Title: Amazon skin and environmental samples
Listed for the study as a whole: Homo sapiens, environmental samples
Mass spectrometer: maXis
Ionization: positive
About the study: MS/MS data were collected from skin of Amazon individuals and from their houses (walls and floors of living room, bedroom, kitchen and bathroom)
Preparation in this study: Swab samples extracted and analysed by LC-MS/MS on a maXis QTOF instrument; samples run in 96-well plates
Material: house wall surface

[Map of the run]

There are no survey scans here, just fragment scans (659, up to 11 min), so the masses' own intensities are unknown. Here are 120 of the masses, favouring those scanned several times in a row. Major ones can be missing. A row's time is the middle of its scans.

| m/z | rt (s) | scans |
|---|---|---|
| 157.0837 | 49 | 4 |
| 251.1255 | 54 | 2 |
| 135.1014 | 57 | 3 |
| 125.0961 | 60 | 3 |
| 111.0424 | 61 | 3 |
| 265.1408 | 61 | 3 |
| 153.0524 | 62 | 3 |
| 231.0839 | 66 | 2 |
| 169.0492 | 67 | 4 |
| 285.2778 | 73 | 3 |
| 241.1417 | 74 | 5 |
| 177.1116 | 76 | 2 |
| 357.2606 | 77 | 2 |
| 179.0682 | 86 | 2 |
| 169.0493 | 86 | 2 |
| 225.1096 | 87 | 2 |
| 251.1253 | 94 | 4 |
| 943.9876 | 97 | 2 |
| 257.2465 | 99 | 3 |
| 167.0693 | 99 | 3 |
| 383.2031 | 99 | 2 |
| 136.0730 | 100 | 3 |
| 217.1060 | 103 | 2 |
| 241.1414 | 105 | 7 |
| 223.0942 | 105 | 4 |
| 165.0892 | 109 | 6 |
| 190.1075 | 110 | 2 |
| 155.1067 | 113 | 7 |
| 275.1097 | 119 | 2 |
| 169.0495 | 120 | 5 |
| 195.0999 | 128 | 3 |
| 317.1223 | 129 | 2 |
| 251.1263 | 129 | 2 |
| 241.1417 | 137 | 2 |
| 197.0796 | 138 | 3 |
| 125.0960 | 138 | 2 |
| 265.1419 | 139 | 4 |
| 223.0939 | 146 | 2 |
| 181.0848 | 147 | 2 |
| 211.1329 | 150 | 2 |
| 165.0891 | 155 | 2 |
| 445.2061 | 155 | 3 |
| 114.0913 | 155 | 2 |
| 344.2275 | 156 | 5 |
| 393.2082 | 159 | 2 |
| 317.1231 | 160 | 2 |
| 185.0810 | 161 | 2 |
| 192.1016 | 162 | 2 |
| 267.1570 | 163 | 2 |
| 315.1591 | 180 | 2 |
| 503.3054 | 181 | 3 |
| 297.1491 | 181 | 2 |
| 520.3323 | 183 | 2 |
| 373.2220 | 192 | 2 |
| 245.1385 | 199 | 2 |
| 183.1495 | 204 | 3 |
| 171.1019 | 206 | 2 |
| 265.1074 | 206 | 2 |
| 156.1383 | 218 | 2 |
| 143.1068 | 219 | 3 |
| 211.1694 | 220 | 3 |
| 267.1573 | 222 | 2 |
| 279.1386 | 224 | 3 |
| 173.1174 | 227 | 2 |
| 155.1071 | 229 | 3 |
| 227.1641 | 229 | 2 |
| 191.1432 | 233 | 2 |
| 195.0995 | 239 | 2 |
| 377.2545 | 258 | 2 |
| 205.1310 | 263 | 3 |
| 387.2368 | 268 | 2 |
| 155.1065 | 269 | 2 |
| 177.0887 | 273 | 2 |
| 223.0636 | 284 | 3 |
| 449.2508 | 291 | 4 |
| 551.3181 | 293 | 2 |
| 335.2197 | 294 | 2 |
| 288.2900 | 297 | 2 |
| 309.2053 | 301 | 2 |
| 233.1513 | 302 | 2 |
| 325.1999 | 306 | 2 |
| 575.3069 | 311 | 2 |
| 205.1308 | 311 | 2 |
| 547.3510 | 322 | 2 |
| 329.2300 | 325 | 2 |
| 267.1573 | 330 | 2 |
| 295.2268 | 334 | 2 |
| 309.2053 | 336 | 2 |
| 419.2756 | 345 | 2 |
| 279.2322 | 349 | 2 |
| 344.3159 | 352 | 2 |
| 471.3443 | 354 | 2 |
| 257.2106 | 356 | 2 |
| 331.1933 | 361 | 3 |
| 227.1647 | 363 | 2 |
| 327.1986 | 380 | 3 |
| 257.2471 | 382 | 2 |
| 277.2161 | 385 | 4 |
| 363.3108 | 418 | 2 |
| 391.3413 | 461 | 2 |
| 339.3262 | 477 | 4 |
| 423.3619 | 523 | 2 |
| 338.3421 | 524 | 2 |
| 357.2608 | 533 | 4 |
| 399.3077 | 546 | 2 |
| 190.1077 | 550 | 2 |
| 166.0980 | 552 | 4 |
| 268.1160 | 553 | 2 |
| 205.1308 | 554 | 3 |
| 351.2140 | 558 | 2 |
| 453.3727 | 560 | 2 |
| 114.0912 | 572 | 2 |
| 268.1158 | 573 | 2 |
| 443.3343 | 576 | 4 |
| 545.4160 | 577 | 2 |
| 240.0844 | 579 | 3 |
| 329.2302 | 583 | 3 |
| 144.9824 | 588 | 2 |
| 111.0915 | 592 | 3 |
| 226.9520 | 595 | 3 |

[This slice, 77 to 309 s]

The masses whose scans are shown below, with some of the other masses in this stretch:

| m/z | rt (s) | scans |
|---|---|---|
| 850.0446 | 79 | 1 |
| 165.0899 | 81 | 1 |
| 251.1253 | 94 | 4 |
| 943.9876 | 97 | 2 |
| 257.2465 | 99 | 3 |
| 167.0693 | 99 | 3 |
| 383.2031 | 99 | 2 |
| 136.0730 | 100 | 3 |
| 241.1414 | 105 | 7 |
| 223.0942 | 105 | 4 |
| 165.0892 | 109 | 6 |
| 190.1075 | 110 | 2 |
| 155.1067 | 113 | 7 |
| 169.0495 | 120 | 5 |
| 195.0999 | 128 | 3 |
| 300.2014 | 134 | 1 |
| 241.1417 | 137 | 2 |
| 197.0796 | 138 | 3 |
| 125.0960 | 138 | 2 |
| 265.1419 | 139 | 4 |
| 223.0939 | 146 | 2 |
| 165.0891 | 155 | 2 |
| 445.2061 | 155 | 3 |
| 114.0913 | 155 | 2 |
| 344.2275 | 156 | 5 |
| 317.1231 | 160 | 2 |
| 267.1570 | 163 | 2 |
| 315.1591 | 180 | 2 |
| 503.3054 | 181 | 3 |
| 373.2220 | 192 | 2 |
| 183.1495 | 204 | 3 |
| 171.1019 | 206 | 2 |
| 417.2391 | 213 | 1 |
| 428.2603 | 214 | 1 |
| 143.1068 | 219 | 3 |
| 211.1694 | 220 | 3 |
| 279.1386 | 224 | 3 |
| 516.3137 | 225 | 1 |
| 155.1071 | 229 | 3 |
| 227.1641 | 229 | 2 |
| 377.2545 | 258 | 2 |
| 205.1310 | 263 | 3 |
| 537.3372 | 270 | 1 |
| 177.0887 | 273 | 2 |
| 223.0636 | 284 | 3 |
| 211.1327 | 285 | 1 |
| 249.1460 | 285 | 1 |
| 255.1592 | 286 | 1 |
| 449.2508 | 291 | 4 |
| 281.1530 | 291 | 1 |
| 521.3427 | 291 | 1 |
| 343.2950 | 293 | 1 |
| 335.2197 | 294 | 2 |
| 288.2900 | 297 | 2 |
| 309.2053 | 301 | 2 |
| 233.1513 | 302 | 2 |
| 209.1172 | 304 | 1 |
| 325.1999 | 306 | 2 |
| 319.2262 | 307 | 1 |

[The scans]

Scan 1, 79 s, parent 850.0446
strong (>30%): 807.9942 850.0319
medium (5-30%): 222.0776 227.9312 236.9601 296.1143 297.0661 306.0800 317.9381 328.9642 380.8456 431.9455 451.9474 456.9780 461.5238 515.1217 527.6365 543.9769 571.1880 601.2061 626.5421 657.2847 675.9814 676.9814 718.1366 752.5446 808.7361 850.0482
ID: Precursor loses C3H6 to 807.9942.

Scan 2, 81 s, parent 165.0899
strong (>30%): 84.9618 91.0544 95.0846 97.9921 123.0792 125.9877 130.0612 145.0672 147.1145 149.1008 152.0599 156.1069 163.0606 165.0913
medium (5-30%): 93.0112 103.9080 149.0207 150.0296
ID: Best ion formula, uncertain: C8H14NaO2+. This ion alone may not settle the call. Much of the strong signal is not assigned to this ion.

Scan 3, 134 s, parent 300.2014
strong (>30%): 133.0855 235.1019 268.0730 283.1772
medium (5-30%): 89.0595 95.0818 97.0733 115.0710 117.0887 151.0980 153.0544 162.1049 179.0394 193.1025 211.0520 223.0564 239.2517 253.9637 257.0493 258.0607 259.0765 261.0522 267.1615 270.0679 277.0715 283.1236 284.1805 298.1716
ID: Low-mass fragments fit 89.0595 C4H9O2+. Commonly read as 89.0595 (polyethylene glycol unit), though other structures fit.

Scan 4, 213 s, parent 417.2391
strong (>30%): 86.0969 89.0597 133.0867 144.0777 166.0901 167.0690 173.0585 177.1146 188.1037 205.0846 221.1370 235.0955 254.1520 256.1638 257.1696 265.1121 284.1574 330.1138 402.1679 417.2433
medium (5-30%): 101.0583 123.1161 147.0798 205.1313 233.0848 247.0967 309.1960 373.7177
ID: Low-mass fragments fit 133.0867 C6H13O3+, 123.1161 C9H15+, 89.0597 C4H9O2+, 86.0969 C5H12N+. Commonly read as 133.0867 (polyethylene glycol unit), 89.0597 (polyethylene glycol unit), 86.0969 (leucine or isoleucine immonium), though other structures fit.

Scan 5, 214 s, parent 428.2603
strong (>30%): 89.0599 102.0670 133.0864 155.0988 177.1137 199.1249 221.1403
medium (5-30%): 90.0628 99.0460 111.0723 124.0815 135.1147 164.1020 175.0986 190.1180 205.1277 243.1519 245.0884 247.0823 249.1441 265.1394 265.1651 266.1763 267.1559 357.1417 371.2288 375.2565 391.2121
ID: Low-mass fragments fit 133.0864 C6H13O3+, 89.0599 C4H9O2+. Commonly read as 133.0864 (polyethylene glycol unit), 89.0599 (polyethylene glycol unit), though other structures fit.

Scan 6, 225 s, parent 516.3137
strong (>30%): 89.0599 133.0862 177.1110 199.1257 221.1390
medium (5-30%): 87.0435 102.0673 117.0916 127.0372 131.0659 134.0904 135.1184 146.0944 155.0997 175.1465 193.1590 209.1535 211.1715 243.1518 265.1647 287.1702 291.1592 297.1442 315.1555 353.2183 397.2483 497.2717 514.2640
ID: Low-mass fragments fit 117.0916 C6H13O2+, 89.0599 C4H9O2+, 87.0435 C4H7O2+. Commonly read as 89.0599 (polyethylene glycol unit), though other structures fit.

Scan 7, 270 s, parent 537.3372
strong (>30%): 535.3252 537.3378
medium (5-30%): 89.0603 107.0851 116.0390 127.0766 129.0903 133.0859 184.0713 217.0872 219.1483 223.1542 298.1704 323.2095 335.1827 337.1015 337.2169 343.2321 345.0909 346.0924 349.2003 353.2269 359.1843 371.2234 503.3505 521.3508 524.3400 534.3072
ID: Low-mass fragments fit 107.0851 C8H11+, 89.0603 C4H9O2+.

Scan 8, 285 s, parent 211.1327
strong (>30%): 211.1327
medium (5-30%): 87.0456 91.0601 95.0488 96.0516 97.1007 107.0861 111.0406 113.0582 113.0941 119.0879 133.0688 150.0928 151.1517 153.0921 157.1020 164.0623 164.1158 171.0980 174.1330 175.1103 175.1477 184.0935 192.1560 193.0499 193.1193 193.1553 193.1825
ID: The ion is C12H19O3+. Much of the strong signal is not assigned to this ion.

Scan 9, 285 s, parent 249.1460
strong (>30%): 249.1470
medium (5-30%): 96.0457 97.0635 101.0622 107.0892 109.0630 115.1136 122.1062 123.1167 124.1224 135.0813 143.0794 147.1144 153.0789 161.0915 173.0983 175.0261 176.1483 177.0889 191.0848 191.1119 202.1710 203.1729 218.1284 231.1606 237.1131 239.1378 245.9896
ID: Best ion formula, uncertain: C13H22NaO3+. Much of the strong signal is not assigned to this ion.

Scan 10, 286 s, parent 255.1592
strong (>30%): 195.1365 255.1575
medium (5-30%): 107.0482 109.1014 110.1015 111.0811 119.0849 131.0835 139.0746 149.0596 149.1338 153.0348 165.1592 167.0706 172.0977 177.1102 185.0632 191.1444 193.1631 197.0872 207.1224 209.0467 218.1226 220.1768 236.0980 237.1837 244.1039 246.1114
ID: Best ion formula, uncertain: C14H23O4+.

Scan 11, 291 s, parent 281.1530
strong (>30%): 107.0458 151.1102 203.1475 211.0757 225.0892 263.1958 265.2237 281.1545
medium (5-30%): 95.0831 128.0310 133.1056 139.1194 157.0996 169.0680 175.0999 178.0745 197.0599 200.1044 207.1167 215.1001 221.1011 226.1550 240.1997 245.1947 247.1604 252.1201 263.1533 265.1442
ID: Best ion formula, uncertain: C19H21O2+. A better scan would help confirm this. Much of the strong signal is not assigned to this ion.

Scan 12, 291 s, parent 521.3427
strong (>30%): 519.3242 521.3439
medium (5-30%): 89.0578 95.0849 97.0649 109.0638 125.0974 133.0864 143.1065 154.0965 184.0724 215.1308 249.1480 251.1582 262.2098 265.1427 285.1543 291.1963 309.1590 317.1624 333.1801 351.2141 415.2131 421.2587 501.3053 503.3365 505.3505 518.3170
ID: Low-mass fragments fit 133.0864 C6H13O3+, 95.0849 C7H11+.

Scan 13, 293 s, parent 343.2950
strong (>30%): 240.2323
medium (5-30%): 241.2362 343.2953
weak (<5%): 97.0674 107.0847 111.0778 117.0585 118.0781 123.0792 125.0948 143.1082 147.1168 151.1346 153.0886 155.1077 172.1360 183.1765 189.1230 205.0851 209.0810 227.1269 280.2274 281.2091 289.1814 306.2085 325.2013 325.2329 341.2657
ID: The ion is C19H39N2O3+. Class: Carboxylic acids and derivatives. A better scan would help confirm this.
Peak formulas, by exact mass: 343.2953 C19H39N2O3+ (precursor); 240.2323 C15H30NO+

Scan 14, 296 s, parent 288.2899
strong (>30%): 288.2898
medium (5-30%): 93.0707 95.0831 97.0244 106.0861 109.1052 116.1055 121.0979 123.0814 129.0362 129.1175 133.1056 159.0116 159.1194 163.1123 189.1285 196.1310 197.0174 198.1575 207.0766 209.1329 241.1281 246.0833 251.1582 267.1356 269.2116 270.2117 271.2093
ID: Best ion formula, uncertain: C17H38NO2+. Much of the strong signal is not assigned to this ion.

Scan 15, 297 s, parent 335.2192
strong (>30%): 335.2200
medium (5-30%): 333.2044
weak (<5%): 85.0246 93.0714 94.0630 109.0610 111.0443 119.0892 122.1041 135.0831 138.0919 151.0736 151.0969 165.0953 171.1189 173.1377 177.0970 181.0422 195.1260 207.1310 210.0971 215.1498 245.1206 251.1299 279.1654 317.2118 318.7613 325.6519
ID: Best ion formula, uncertain: C18H32NaO4+.

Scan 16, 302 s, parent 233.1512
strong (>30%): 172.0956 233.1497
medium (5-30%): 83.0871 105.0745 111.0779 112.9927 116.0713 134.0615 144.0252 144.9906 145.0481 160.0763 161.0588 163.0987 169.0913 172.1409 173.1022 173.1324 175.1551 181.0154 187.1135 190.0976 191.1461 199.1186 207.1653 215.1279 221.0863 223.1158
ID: Low-mass fragments fit 116.0713 C5H10NO2+.

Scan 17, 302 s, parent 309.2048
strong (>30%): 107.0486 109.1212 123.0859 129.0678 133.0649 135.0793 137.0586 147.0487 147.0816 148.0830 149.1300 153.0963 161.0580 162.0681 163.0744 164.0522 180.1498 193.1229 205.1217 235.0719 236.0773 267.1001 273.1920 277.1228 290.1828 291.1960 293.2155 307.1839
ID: Best ion formula, uncertain: C18H29O4+. A better scan would help confirm this. Much of the strong signal is not assigned to this ion.

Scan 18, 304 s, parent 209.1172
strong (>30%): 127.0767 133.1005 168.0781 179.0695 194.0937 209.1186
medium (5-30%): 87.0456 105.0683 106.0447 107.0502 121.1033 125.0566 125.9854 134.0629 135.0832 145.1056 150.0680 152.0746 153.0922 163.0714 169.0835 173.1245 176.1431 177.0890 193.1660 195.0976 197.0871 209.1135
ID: The ion is C12H17O3+.

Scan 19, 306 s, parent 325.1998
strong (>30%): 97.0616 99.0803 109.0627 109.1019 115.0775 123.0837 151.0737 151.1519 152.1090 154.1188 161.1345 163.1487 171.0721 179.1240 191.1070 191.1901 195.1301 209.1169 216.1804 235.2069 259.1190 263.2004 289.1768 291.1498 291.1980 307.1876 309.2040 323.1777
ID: Best ion formula, uncertain: C18H29O5+. A better scan would help confirm this. Much of the strong signal is not assigned to this ion.

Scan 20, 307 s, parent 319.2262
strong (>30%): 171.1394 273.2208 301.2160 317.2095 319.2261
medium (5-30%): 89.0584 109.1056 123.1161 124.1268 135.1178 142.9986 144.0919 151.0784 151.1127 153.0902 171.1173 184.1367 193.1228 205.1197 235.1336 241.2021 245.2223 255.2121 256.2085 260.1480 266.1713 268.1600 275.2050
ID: Ion C20H31O3+, likely [M+H]+ of C20H30O3; structure open.

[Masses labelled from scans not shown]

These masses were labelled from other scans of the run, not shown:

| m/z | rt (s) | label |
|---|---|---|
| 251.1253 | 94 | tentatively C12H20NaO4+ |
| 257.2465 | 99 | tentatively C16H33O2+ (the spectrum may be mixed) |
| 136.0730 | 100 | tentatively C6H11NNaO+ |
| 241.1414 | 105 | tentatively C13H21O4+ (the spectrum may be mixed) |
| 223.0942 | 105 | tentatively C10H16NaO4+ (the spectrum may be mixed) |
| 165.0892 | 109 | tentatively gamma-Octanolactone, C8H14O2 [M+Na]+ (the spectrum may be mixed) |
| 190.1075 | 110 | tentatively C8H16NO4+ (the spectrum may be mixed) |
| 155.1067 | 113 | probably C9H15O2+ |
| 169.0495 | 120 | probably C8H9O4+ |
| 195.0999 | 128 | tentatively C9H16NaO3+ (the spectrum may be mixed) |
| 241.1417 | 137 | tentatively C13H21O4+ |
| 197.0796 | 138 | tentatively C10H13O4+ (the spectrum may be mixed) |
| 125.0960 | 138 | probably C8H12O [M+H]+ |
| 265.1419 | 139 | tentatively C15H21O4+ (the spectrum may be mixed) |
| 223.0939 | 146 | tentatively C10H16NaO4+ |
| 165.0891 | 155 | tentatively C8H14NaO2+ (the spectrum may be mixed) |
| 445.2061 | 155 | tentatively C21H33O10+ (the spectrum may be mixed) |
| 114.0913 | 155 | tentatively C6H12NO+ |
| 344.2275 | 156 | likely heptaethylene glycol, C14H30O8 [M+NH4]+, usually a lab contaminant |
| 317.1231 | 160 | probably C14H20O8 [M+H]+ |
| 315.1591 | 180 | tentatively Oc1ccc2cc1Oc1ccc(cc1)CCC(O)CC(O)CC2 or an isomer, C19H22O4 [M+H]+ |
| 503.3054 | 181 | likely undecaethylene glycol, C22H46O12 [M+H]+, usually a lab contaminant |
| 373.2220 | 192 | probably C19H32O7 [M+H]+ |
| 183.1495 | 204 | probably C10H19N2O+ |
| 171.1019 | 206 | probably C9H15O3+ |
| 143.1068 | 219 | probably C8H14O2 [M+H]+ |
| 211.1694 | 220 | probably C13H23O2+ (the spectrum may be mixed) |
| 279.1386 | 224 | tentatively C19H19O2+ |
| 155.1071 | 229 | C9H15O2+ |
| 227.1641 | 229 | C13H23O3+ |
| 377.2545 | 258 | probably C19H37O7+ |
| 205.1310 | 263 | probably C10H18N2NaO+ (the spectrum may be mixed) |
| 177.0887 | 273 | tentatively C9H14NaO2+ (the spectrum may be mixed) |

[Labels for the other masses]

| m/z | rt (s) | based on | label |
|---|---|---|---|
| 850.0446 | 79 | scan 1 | no label |
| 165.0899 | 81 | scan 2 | tentatively C8H14NaO2+ (the spectrum may be mixed) |
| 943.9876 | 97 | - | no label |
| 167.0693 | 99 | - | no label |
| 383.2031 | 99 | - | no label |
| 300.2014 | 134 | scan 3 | no label |
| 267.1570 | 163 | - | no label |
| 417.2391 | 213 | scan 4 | no label |
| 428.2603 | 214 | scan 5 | no label |
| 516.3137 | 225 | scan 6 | no label |
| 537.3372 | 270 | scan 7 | no label |
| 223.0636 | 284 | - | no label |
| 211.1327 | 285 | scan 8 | probably C12H19O3+ (the spectrum may be mixed) |
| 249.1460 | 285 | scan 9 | tentatively C13H22NaO3+ (the spectrum may be mixed) |
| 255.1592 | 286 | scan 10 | tentatively C14H23O4+ |
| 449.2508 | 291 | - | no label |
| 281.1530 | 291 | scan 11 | tentatively C19H21O2+ (the spectrum may be mixed) |
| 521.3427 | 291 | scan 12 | no label |
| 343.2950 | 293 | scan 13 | probably C19H39N2O3+ |
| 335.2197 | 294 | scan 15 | tentatively C18H32NaO4+ |
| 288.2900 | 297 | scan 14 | tentatively C17H38NO2+ (the spectrum may be mixed) |
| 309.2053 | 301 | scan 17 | tentatively C18H29O4+ (the spectrum may be mixed) |
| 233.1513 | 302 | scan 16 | no label |
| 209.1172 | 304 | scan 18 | probably C12H17O3+ |
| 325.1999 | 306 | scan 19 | tentatively C18H29O5+ (the spectrum may be mixed) |
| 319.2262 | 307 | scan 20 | probably C20H30O3 [M+H]+ |